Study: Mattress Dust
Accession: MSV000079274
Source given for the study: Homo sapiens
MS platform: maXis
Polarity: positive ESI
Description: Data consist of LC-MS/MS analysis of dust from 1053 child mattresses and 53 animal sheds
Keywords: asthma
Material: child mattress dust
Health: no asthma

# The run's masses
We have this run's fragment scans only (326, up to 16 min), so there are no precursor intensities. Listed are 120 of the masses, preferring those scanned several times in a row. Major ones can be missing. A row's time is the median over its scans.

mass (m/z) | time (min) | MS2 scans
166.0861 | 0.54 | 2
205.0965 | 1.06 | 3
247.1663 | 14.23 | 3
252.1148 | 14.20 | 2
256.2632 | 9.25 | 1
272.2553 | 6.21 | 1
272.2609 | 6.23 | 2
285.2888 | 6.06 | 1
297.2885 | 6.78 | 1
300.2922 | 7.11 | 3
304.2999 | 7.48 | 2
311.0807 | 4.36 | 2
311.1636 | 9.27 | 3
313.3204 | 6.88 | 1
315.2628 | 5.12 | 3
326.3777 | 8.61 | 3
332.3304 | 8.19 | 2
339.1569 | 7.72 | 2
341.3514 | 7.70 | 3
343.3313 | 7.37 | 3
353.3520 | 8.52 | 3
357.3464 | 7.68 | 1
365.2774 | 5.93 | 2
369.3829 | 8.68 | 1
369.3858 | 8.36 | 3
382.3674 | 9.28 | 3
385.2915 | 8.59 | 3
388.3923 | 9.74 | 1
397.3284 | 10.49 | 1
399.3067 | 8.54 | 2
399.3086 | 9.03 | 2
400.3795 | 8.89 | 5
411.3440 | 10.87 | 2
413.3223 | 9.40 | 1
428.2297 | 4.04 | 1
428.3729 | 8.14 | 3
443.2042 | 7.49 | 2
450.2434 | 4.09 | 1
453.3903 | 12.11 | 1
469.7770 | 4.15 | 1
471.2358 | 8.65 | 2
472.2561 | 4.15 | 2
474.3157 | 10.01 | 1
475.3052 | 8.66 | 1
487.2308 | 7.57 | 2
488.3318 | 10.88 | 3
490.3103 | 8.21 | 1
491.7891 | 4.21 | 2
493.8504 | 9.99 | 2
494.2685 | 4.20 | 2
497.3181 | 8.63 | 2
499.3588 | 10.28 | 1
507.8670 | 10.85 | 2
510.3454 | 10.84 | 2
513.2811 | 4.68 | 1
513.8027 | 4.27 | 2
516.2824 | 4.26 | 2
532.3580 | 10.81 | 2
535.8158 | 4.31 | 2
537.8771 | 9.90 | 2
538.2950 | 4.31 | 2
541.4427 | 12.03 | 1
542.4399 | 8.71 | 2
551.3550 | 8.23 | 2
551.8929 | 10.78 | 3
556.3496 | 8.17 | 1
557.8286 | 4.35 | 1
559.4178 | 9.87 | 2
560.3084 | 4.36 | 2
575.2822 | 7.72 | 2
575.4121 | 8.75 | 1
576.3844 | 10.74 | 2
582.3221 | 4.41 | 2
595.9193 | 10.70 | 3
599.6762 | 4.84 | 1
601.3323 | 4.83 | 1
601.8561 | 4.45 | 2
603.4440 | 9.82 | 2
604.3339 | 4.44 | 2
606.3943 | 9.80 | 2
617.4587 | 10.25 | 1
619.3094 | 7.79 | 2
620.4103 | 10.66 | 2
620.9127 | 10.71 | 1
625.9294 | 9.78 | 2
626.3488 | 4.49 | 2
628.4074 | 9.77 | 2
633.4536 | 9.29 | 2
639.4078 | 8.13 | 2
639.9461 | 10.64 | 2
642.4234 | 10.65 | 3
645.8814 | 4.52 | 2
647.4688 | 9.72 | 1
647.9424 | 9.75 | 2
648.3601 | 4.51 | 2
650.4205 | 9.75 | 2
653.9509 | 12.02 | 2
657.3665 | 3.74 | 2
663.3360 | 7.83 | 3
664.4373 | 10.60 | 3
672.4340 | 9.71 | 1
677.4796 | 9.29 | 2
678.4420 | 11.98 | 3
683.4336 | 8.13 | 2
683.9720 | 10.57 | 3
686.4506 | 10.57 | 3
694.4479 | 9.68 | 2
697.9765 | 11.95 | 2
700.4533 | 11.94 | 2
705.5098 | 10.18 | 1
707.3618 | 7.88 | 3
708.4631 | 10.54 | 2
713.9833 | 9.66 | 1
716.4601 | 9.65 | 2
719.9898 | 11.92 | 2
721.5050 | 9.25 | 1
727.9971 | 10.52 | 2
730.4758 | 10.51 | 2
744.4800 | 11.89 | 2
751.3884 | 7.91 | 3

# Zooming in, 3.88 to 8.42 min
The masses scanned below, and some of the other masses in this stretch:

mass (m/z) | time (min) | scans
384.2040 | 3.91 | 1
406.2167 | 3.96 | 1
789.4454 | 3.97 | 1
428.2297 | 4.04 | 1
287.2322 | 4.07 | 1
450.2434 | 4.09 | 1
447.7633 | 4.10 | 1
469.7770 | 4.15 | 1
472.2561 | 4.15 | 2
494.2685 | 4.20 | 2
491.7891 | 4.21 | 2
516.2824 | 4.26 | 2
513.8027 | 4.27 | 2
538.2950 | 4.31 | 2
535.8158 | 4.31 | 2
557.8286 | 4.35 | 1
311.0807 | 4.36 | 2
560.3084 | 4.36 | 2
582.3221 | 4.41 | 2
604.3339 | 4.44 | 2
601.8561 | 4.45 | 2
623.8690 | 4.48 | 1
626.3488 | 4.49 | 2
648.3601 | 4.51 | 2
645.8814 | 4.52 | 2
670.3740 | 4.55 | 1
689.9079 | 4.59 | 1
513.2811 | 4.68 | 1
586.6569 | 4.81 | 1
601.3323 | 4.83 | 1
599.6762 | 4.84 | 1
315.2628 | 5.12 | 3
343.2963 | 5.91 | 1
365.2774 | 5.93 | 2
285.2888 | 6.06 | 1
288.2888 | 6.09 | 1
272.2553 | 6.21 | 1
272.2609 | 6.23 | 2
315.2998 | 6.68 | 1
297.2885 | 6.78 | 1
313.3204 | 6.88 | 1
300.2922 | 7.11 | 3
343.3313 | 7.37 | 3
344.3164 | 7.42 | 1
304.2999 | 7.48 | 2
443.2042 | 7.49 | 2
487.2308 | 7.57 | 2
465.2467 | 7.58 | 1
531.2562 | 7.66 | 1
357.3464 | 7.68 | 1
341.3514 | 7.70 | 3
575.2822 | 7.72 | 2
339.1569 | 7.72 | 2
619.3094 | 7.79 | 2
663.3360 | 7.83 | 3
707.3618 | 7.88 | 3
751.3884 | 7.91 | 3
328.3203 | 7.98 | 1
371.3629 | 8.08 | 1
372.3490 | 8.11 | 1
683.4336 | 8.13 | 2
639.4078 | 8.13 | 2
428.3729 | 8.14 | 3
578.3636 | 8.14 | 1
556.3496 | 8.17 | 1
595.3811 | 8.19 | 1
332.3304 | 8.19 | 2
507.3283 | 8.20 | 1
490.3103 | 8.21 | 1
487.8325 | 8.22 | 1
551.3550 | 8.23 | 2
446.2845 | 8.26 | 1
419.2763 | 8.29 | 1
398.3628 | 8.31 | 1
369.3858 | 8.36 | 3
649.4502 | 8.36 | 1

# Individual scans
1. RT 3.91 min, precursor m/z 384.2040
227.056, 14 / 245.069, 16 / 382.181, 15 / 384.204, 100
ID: Tentative composition C23H27N3NaO+. Confidence 0.51.
Peak formulas, by exact mass:
384.204: C23H27N3NaO+ precursor
227.056: C14H8N2Na+

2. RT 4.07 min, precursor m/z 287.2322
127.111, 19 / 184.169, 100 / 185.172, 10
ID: Likely carboxymethyl-dimethyl-[3-(octanoylamino)propyl]azanium, CCCCCCCC(=O)NCCC[N+](C)(C)CC(=O)[O-] (C15H30N2O3, [M+H]+). Confidence 0.82.
Ranked candidates for C15H30N2O3 [M+H]+:
carboxymethyl-dimethyl-[3-(octanoylamino)propyl]azanium, CCCCCCCC(=O)NCCC[N+](C)(C)CC(=O)[O-]: 82%
none of these: 18%
Peak formulas, by exact mass:
184.169: C11H22NO+
127.111: C8H15O+

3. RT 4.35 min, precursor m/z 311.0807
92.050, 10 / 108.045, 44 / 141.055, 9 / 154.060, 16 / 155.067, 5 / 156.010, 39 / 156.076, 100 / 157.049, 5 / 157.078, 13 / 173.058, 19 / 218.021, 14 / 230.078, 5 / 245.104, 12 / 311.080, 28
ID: Likely Sulfadimethoxine, COc1cc(NS(=O)(=O)c2ccc(N)cc2)nc(OC)n1 (C12H14N4O4S, [M+H]+). Confidence 0.78.
Ranked candidates for C12H14N4O4S [M+H]+:
Sulfadimethoxine, COc1cc(NS(=O)(=O)c2ccc(N)cc2)nc(OC)n1: 78%
sulphamoprine, COc1cc(OC)nc(NS(=O)(=O)c2ccc(N)cc2)n1: 9%
Sulfadoxine, COc1ncnc(NS(=O)(=O)c2ccc(N)cc2)c1OC: 5%
none of these: 8%
Peak formulas, by exact mass:
311.080: C12H15N4O4S+ precursor
245.104: C12H13N4O2+ (loss of H2O2S)
156.076: C6H10N3O2+
156.010: C6H6NO2S+
154.060: C6H8N3O2+
141.055: C7H9O3+
108.045: C6H6NO+
92.050: C6H6N+

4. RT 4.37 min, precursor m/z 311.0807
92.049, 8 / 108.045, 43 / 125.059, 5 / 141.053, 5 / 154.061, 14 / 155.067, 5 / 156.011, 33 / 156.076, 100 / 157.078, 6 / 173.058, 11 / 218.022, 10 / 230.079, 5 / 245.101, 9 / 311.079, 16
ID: Likely Sulfadimethoxine, COc1cc(NS(=O)(=O)c2ccc(N)cc2)nc(OC)n1 (C12H14N4O4S, [M+H]+). Confidence 0.78.
Ranked candidates for C12H14N4O4S [M+H]+:
Sulfadimethoxine, COc1cc(NS(=O)(=O)c2ccc(N)cc2)nc(OC)n1: 78%
sulphamoprine, COc1cc(OC)nc(NS(=O)(=O)c2ccc(N)cc2)n1: 9%
Sulfadoxine, COc1ncnc(NS(=O)(=O)c2ccc(N)cc2)c1OC: 5%
none of these: 8%
Peak formulas, by exact mass:
311.079: C12H15N4O4S+ precursor
245.101: C12H13N4O2+ (loss of H2O2S)
218.022: C6H8N3O4S+ (loss of C6H7N)
156.076: C6H10N3O2+
156.011: C6H6NO2S+
154.061: C6H8N3O2+
125.059: C7H9O2+
108.045: C6H6NO+
92.049: C6H6N+

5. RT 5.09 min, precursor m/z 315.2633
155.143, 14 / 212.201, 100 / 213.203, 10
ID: Tentatively 2-[3-(decanoylamino)propyl-dimethylazaniumyl]acetate, CCCCCCCCCC(=O)NCCC[N+](C)(C)CC(=O)[O-] (C17H34N2O3, [M+H]+). Confidence 0.54.
Ranked candidates for C17H34N2O3 [M+H]+:
2-[3-(decanoylamino)propyl-dimethylazaniumyl]acetate, CCCCCCCCCC(=O)NCCC[N+](C)(C)CC(=O)[O-]: 54%
none of these: 46%
Peak formulas, by exact mass:
212.201: C13H26NO+
155.143: C10H19O+

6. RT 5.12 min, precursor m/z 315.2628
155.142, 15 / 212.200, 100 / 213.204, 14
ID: Tentatively 2-[3-(decanoylamino)propyl-dimethylazaniumyl]acetate, CCCCCCCCCC(=O)NCCC[N+](C)(C)CC(=O)[O-] (C17H34N2O3, [M+H]+). Confidence 0.54.
Ranked candidates for C17H34N2O3 [M+H]+:
2-[3-(decanoylamino)propyl-dimethylazaniumyl]acetate, CCCCCCCCCC(=O)NCCC[N+](C)(C)CC(=O)[O-]: 54%
none of these: 46%
Peak formulas, by exact mass:
212.200: C13H26NO+
155.142: C10H19O+

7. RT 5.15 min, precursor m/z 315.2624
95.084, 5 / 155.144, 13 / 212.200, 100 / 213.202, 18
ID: Tentatively 2-[3-(decanoylamino)propyl-dimethylazaniumyl]acetate, CCCCCCCCCC(=O)NCCC[N+](C)(C)CC(=O)[O-] (C17H34N2O3, [M+H]+). Confidence 0.54.
Ranked candidates for C17H34N2O3 [M+H]+:
2-[3-(decanoylamino)propyl-dimethylazaniumyl]acetate, CCCCCCCCCC(=O)NCCC[N+](C)(C)CC(=O)[O-]: 54%
none of these: 46%
Peak formulas, by exact mass:
212.200: C13H26NO+
155.144: C10H19O+
95.084: C7H11+

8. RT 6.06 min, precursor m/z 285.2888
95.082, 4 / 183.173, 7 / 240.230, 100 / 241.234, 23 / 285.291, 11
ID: [M+H]+ of C17H36N2O; probably N-[3-(Dimethylamino)propyl]dodecanamide, CCCCCCCCCCCC(=O)NCCCN(C)C or a near isomer. Confidence 0.90.
Peak formulas, by exact mass:
285.291: C17H37N2O+ precursor
240.230: C15H30NO+ (loss of C2H7N)
183.173: C12H23O+

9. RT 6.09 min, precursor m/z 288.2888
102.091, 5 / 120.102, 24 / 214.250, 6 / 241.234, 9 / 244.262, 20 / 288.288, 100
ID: Likely formula C17H38NO2 ([M]+, ion C17H38NO2+). Confidence 0.77.
Ranked candidates for C17H38NO2 [M]+:
dodecyl-bis(2-hydroxyethyl)-methylazanium, CCCCCCCCCCCC[N+](C)(CCO)CCO: 30%
2,3-dihydroxypropyl-dodecyl-dimethylazanium, CCCCCCCCCCCC[N+](C)(C)CC(O)CO: 13%
none of these: 57%
Peak formulas, by exact mass:
288.288: C17H38NO2+ precursor
244.262: C15H34NO+ (loss of C2H4O)
214.250: C14H32N+ (loss of C3H6O2)
120.102: C5H14NO2+
102.091: C5H12NO+

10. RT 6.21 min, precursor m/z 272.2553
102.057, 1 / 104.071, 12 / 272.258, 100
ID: Ion formula C16H34NO2+; adduct and structure open. Confidence 1.00.
Peak formulas, by exact mass:
272.258: C16H34NO2+ precursor
104.071: C4H10NO2+
102.057: C4H8NO2+

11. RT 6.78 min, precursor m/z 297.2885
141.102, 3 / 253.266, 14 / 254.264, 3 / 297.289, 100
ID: Likely formula C18H36N2O ([M+H]+, ion C18H37N2O+). This scan alone may not settle the call. Confidence 0.70.
Ranked candidates for C18H36N2O [M+H]+:
2-(2-tridecyl-4,5-dihydroimidazol-1-yl)ethanol, CCCCCCCCCCCCCC1=NCCN1CCO: 34%
1-(2-tridecyl-4,5-dihydroimidazol-1-yl)ethanol, CCCCCCCCCCCCCC1=NCCN1C(C)O: 4%
none of these: 62%
Peak formulas, by exact mass:
297.289: C18H37N2O+ precursor
253.266: C16H33N2+ (loss of C2H4O)
141.102: C7H13N2O+

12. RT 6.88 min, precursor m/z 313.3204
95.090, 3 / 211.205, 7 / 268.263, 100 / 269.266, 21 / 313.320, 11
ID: [M+H]+ of C19H40N2O; probably N-[3-(dimethylamino)propyl]tetradecanamide, CCCCCCCCCCCCCC(=O)NCCCN(C)C or a near isomer. Confidence 0.81.
Peak formulas, by exact mass:
313.320: C19H41N2O+ precursor
268.263: C17H34NO+ (loss of C2H7N)
211.205: C14H27O+

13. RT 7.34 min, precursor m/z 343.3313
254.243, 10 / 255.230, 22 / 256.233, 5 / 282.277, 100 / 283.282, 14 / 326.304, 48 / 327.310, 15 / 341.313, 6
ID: Likely formula C20H42N2O2 ([M+H]+, ion C20H43N2O2+). Confidence 0.98.
Peak formulas, by exact mass:
326.304: C20H40NO2+ (loss of NH3)
282.277: C18H36NO+ (loss of C2H7NO)
255.230: C16H31O2+ (loss of C4H12N2)

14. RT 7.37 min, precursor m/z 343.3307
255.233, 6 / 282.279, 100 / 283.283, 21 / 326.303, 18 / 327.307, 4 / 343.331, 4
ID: Likely formula C20H42N2O2 ([M+H]+, ion C20H43N2O2+). Confidence 0.99.
Peak formulas, by exact mass:
343.331: C20H43N2O2+ precursor
326.303: C20H40NO2+ (loss of NH3)
282.279: C18H36NO+ (loss of C2H7NO)
255.233: C16H31O2+ (loss of C4H12N2)

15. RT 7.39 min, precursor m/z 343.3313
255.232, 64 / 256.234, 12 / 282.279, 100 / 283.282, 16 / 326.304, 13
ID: Likely formula C20H42N2O2 ([M+H]+, ion C20H43N2O2+). Confidence 0.97.
Peak formulas, by exact mass:
326.304: C20H40NO2+ (loss of NH3)
282.279: C18H36NO+ (loss of C2H7NO)
255.232: C16H31O2+ (loss of C4H12N2)

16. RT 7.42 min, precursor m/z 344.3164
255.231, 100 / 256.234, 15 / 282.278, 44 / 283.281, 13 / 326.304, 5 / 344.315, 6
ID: Tentative composition C20H42NO3+. Confidence 0.74.
Peak formulas, by exact mass:
344.315: C20H42NO3+ precursor
326.304: C20H40NO2+ (loss of H2O)
282.278: C18H36NO+ (loss of C2H6O2)
255.231: C16H31O2+ (loss of C4H11NO)

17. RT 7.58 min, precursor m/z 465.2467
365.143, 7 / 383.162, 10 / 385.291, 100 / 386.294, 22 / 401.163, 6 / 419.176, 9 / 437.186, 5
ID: Tentatively CCCCCCCCCCCCOCCOCCOCCOCCOS(=O)(=O)O or a related isomer (C20H42O8S, [M+Na]+). Confidence 0.66.
Peak formulas, by exact mass:
385.291: C20H42NaO5+ (loss of SO3)

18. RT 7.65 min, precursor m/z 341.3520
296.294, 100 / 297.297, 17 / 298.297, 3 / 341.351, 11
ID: [M+H]+ of C21H44N2O; probably N-[3-(dimethylamino)propyl]hexadecanamide, CCCCCCCCCCCCCCCC(=O)NCCCN(C)C or a near isomer. Confidence 0.71.
Peak formulas, by exact mass:
341.351: C21H45N2O+ precursor
296.294: C19H38NO+ (loss of C2H7N)

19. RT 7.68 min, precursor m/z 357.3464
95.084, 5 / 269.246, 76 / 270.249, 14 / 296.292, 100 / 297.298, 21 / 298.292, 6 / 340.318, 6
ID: Tentative composition C21H45N2O2+. Confidence 0.64.
Ranked candidates for C21H44N2O2 [M+H]+:
3-(hexadecanoylamino)-N,N-dimethylpropan-1-amine oxide, CCCCCCCCCCCCCCCC(=O)NCCC[N+](C)(C)[O-]: 23%
none of these: 77%
Peak formulas, by exact mass:
340.318: C21H42NO2+ (loss of NH3)
296.292: C19H38NO+ (loss of C2H7NO)
269.246: C17H33O2+ (loss of C4H12N2)
95.084: C7H11+

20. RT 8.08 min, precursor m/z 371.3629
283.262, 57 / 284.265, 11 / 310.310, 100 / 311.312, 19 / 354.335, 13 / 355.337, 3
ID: Likely formula C22H46N2O2 ([M+H]+, ion C22H47N2O2+). Confidence 0.98.
Peak formulas, by exact mass:
354.335: C22H44NO2+ (loss of NH3)
310.310: C20H40NO+ (loss of C2H7NO)
283.262: C18H35O2+ (loss of C4H12N2)

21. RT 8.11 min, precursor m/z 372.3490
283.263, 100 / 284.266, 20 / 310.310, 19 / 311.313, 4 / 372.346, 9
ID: Likely formula C22H45NO3 ([M+H]+, ion C22H46NO3+). Confidence 0.82.
Ranked candidates for C22H46NO3 [M]+:
2-hexadecanoyloxyethyl-(2-hydroxyethyl)-dimethylazanium, CCCCCCCCCCCCCCCC(=O)OCC[N+](C)(C)CCO: 11%
none of these: 89%
Peak formulas, by exact mass:
372.346: C22H46NO3+ precursor
310.310: C20H40NO+ (loss of C2H6O2)
283.263: C18H35O2+ (loss of C4H11NO)

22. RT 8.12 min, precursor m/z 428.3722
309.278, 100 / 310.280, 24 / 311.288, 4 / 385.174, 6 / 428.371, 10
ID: Tentative composition C25H50NO4+. This scan alone may not settle the call. Confidence 0.90.
Peak formulas, by exact mass:
428.371: C25H50NO4+ precursor
309.278: C20H37O2+

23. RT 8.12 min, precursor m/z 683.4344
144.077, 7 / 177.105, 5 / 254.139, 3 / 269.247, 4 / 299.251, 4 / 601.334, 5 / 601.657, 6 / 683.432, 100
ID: Tentative composition C35H64NaO11+. Another ion of the same compound would help confirm this.

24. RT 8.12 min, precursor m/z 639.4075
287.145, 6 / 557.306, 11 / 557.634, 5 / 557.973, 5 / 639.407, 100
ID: Tentative composition C33H60NaO10+.

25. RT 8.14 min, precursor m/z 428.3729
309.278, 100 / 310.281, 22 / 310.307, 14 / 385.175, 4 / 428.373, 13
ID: Tentatively CCCCCCCCC=CCCCCCCCC(=O)OCC[N+](C)(CCO)CCO or a related isomer (C25H50NO4, [M]+). Confidence 0.58.
Peak formulas, by exact mass:
428.373: C25H50NO4+ precursor
310.307: C20H40NO+
309.278: C20H37O2+

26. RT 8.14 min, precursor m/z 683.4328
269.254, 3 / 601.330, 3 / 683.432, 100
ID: Tentative composition C35H64NaO11+. Another ion of the same compound would help confirm this.

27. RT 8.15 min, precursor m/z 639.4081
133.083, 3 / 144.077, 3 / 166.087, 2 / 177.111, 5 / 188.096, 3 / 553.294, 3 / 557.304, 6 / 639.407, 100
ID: Ion formula C33H60NaO10+; adduct and structure open. Another ion of the same compound would help confirm this.

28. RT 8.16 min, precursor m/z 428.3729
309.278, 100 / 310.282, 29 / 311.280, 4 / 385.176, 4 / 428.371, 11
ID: Tentatively CCCCCCCCC=CCCCCCCCC(=O)OCC[N+](C)(CCO)CCO or a related isomer (C25H50NO4, [M]+). Confidence 0.59.
Peak formulas, by exact mass:
428.371: C25H50NO4+ precursor
309.278: C20H37O2+

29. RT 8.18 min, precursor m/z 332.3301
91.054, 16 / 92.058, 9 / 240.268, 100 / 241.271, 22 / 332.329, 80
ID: [M]+ of C23H42N; probably Benzyl-dimethyl-tetradecylammonium, CCCCCCCCCCCCCC[N+](C)(C)Cc1ccccc1 or a near isomer. This scan alone may not settle the call. Confidence 0.90.
Peak formulas, by exact mass:
332.329: C23H42N+ precursor
240.268: C16H34N+ (loss of C7H8)
91.054: C7H7+

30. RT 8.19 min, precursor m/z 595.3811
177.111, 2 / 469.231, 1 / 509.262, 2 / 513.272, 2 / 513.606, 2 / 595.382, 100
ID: Ion formula C31H56NaO9+; adduct and structure open. Another ion of the same compound would help confirm this.

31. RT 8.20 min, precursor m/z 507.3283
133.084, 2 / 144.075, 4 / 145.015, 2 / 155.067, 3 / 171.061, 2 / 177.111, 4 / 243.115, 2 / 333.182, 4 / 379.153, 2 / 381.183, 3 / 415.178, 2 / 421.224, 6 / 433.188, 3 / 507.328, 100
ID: Tentative composition C27H48NaO7+. Another ion of the same compound would help confirm this.

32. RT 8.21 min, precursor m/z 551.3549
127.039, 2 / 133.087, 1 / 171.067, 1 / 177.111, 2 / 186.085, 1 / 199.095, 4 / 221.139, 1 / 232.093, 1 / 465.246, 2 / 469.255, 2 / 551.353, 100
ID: Likely formula C29H52O8 ([M+Na]+, ion C29H52NaO8+). Another ion of the same compound would help confirm this. Confidence 0.83.
Peak formulas, by exact mass:
551.353: C29H52NaO8+ precursor
465.246: C23H38NaO8+ (loss of C6H14)
127.039: C6H7O3+

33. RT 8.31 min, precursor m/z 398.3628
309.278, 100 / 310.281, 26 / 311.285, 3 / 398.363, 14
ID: Tentatively CCCCCCCCC=CCCCCCCCC(=O)OCC[N+](C)(C)CCO or a related isomer (C24H48NO3, [M]+). Confidence 0.58.
Peak formulas, by exact mass:
398.363: C24H48NO3+ precursor
309.278: C20H37O2+ (loss of C4H11NO)

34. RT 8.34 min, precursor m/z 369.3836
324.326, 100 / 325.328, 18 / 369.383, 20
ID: [M+H]+ of C23H48N2O; probably Stearamidopropyl dimethylamine, CCCCCCCCCCCCCCCCCC(=O)NCCCN(C)C or a near isomer. Confidence 0.80. Class: Fatty Acyls.
Peak formulas, by exact mass:
369.383: C23H49N2O+ precursor
324.326: C21H42NO+ (loss of C2H7N)

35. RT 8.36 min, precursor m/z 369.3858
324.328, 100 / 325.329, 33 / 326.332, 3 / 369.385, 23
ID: [M+H]+ of C23H48N2O; probably Stearamidopropyl dimethylamine, CCCCCCCCCCCCCCCCCC(=O)NCCCN(C)C or a near isomer. Confidence 0.80.
Peak formulas, by exact mass:
369.385: C23H49N2O+ precursor
324.328: C21H42NO+ (loss of C2H7N)

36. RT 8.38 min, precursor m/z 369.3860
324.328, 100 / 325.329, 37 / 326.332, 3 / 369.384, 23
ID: [M+H]+ of C23H48N2O; probably Stearamidopropyl dimethylamine, CCCCCCCCCCCCCCCCCC(=O)NCCCN(C)C or a near isomer. Confidence 0.80.
Peak formulas, by exact mass:
369.384: C23H49N2O+ precursor
324.328: C21H42NO+ (loss of C2H7N)

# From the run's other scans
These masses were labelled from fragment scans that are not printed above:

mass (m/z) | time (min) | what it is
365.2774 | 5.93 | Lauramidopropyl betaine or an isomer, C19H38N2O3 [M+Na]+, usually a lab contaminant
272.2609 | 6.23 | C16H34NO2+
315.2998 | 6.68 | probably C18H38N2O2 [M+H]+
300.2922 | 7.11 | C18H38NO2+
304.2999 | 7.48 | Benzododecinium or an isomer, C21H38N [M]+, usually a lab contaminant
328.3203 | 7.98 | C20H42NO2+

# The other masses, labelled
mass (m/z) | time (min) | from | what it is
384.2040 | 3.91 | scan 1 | tentatively C23H27N3NaO+
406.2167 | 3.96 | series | probably an ethoxylated polymer, in a series with steps of C2H4O
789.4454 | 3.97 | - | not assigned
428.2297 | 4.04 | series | probably an ethoxylated polymer, in a series with steps of C2H4O
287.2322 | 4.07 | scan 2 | likely carboxymethyl-dimethyl-[3-(octanoylamino)propyl]azanium, C15H30N2O3 [M+H]+, usually a lab contaminant
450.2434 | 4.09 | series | probably an ethoxylated polymer, in a series with steps of C2H4O
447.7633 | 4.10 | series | probably an ethoxylated polymer, in a series with steps of C2H4O
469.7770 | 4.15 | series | probably an ethoxylated polymer, in a series with steps of C2H4O
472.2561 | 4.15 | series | probably an ethoxylated polymer, in a series with steps of C2H4O
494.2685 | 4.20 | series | probably an ethoxylated polymer, in a series with steps of C2H4O
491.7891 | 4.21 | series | probably an ethoxylated polymer, in a series with steps of C2H4O
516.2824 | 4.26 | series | probably an ethoxylated polymer, in a series with steps of C2H4O
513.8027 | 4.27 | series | probably an ethoxylated polymer, in a series with steps of C2H4O
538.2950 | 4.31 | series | probably an ethoxylated polymer, in a series with steps of C2H4O
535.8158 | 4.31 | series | probably an ethoxylated polymer, in a series with steps of C2H4O
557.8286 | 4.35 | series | probably an ethoxylated polymer, in a series with steps of C2H4O
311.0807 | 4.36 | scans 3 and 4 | likely Sulfadimethoxine, C12H14N4O4S [M+H]+, often an added standard
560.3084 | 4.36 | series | probably an ethoxylated polymer, in a series with steps of C2H4O
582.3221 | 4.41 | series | probably an ethoxylated polymer, in a series with steps of C2H4O
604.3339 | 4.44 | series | probably an ethoxylated polymer, in a series with steps of C2H4O
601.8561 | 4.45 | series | probably an ethoxylated polymer, in a series with steps of C2H4O
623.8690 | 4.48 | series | probably an ethoxylated polymer, in a series with steps of C2H4O
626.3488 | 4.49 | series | probably an ethoxylated polymer, in a series with steps of C2H4O
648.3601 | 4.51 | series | probably an ethoxylated polymer, in a series with steps of C2H4O
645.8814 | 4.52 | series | probably an ethoxylated polymer, in a series with steps of C2H4O
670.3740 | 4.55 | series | probably an ethoxylated polymer, in a series with steps of C2H4O
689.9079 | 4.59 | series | probably an ethoxylated polymer, in a series with steps of C2H4O
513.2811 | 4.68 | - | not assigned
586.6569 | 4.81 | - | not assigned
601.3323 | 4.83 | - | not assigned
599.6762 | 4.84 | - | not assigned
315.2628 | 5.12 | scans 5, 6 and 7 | tentatively 2-[3-(decanoylamino)propyl-dimethylazaniumyl]acetate, C17H34N2O3 [M+H]+, usually a lab contaminant
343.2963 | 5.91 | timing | probably [M+H]+ of the molecule that gives 365.2774 (Lauramidopropyl betaine or an isomer), usually a lab contaminant
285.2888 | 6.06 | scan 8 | likely N-[3-(Dimethylamino)propyl]dodecanamide or an isomer, C17H36N2O [M+H]+, usually a lab contaminant
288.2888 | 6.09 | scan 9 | probably C17H38NO2 [M]+
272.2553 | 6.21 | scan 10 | C16H34NO2+
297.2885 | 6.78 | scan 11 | probably C18H36N2O [M+H]+
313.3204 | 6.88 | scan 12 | likely N-[3-(dimethylamino)propyl]tetradecanamide or an isomer, C19H40N2O [M+H]+, usually a lab contaminant
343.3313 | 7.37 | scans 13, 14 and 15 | probably C20H42N2O2 [M+H]+
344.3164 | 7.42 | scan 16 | tentatively C20H42NO3+
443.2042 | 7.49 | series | probably an ethoxylated polymer, in a series with steps of C2H4O
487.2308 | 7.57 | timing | probably [M+2Na-H]+ of the molecule that gives 465.2467 (tentatively CCCCCCCCCCCCOCCOCCOCCOCCOS(=O)(=O)O or an isomer), usually a lab contaminant
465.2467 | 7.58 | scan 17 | tentatively CCCCCCCCCCCCOCCOCCOCCOCCOS(=O)(=O)O or an isomer, C20H42O8S [M+Na]+, usually a lab contaminant
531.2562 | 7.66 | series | probably an ethoxylated polymer, in a series with steps of C2H4O
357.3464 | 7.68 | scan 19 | tentatively C21H45N2O2+
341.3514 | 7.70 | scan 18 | likely N-[3-(dimethylamino)propyl]hexadecanamide or an isomer, C21H44N2O [M+H]+, usually a lab contaminant
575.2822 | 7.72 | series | probably an ethoxylated polymer, in a series with steps of C2H4O
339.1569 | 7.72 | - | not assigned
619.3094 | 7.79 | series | probably an ethoxylated polymer, in a series with steps of C2H4O
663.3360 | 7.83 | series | probably an ethoxylated polymer, in a series with steps of C2H4O
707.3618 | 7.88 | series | probably an ethoxylated polymer, in a series with steps of C2H4O
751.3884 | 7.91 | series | probably an ethoxylated polymer, in a series with steps of C2H4O
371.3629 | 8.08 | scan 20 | probably C22H46N2O2 [M+H]+
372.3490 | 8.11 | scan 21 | probably C22H45NO3 [M+H]+
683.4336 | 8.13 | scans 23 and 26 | tentatively C35H64NaO11+, in a PEG-type series, so probably a contaminant
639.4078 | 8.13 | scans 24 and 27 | tentatively C33H60NaO10+, in a PEG-type series, so probably a contaminant
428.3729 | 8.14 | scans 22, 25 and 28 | tentatively CCCCCCCCC=CCCCCCCCC(=O)OCC[N+](C)(CCO)CCO or an isomer, C25H50NO4 [M]+, usually a lab contaminant
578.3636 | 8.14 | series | probably an ethoxylated polymer, in a series with steps of C2H4O
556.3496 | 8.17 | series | probably an ethoxylated polymer, in a series with steps of C2H4O
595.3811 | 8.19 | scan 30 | probably C31H56NaO9+, in a PEG-type series, so probably a contaminant
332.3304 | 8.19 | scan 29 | likely Benzyl-dimethyl-tetradecylammonium or an isomer, C23H42N [M]+, usually a lab contaminant
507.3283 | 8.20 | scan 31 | tentatively C27H48NaO7+, in a PEG-type series, so probably a contaminant
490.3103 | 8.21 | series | probably an ethoxylated polymer, in a series with steps of C2H4O
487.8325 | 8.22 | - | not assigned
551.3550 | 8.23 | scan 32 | probably C29H52O8 [M+Na]+, in a PEG-type series, so probably a contaminant
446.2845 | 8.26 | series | probably an ethoxylated polymer, in a series with steps of C2H4O
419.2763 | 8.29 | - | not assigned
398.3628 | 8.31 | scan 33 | tentatively CCCCCCCCC=CCCCCCCCC(=O)OCC[N+](C)(C)CCO or an isomer, C24H48NO3 [M]+, usually a lab contaminant
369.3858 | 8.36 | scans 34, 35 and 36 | likely Stearamidopropyl dimethylamine or an isomer, C23H48N2O [M+H]+, usually a lab contaminant
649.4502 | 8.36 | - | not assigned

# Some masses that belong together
- At 5.93 min, 2 masses probably come from one molecule, Lauramidopropyl betaine or an isomer (C19H38N2O3), usually a lab contaminant: 365.2774 [M+Na]+ and 343.2963 [M+H]+.
- At 7.58 min, 2 masses probably come from one molecule, tentatively CCCCCCCCCCCCOCCOCCOCCOCCOS(=O)(=O)O or an isomer (C20H42O8S), usually a lab contaminant: 465.2467 [M+Na]+ and 487.2308 [M+2Na-H]+.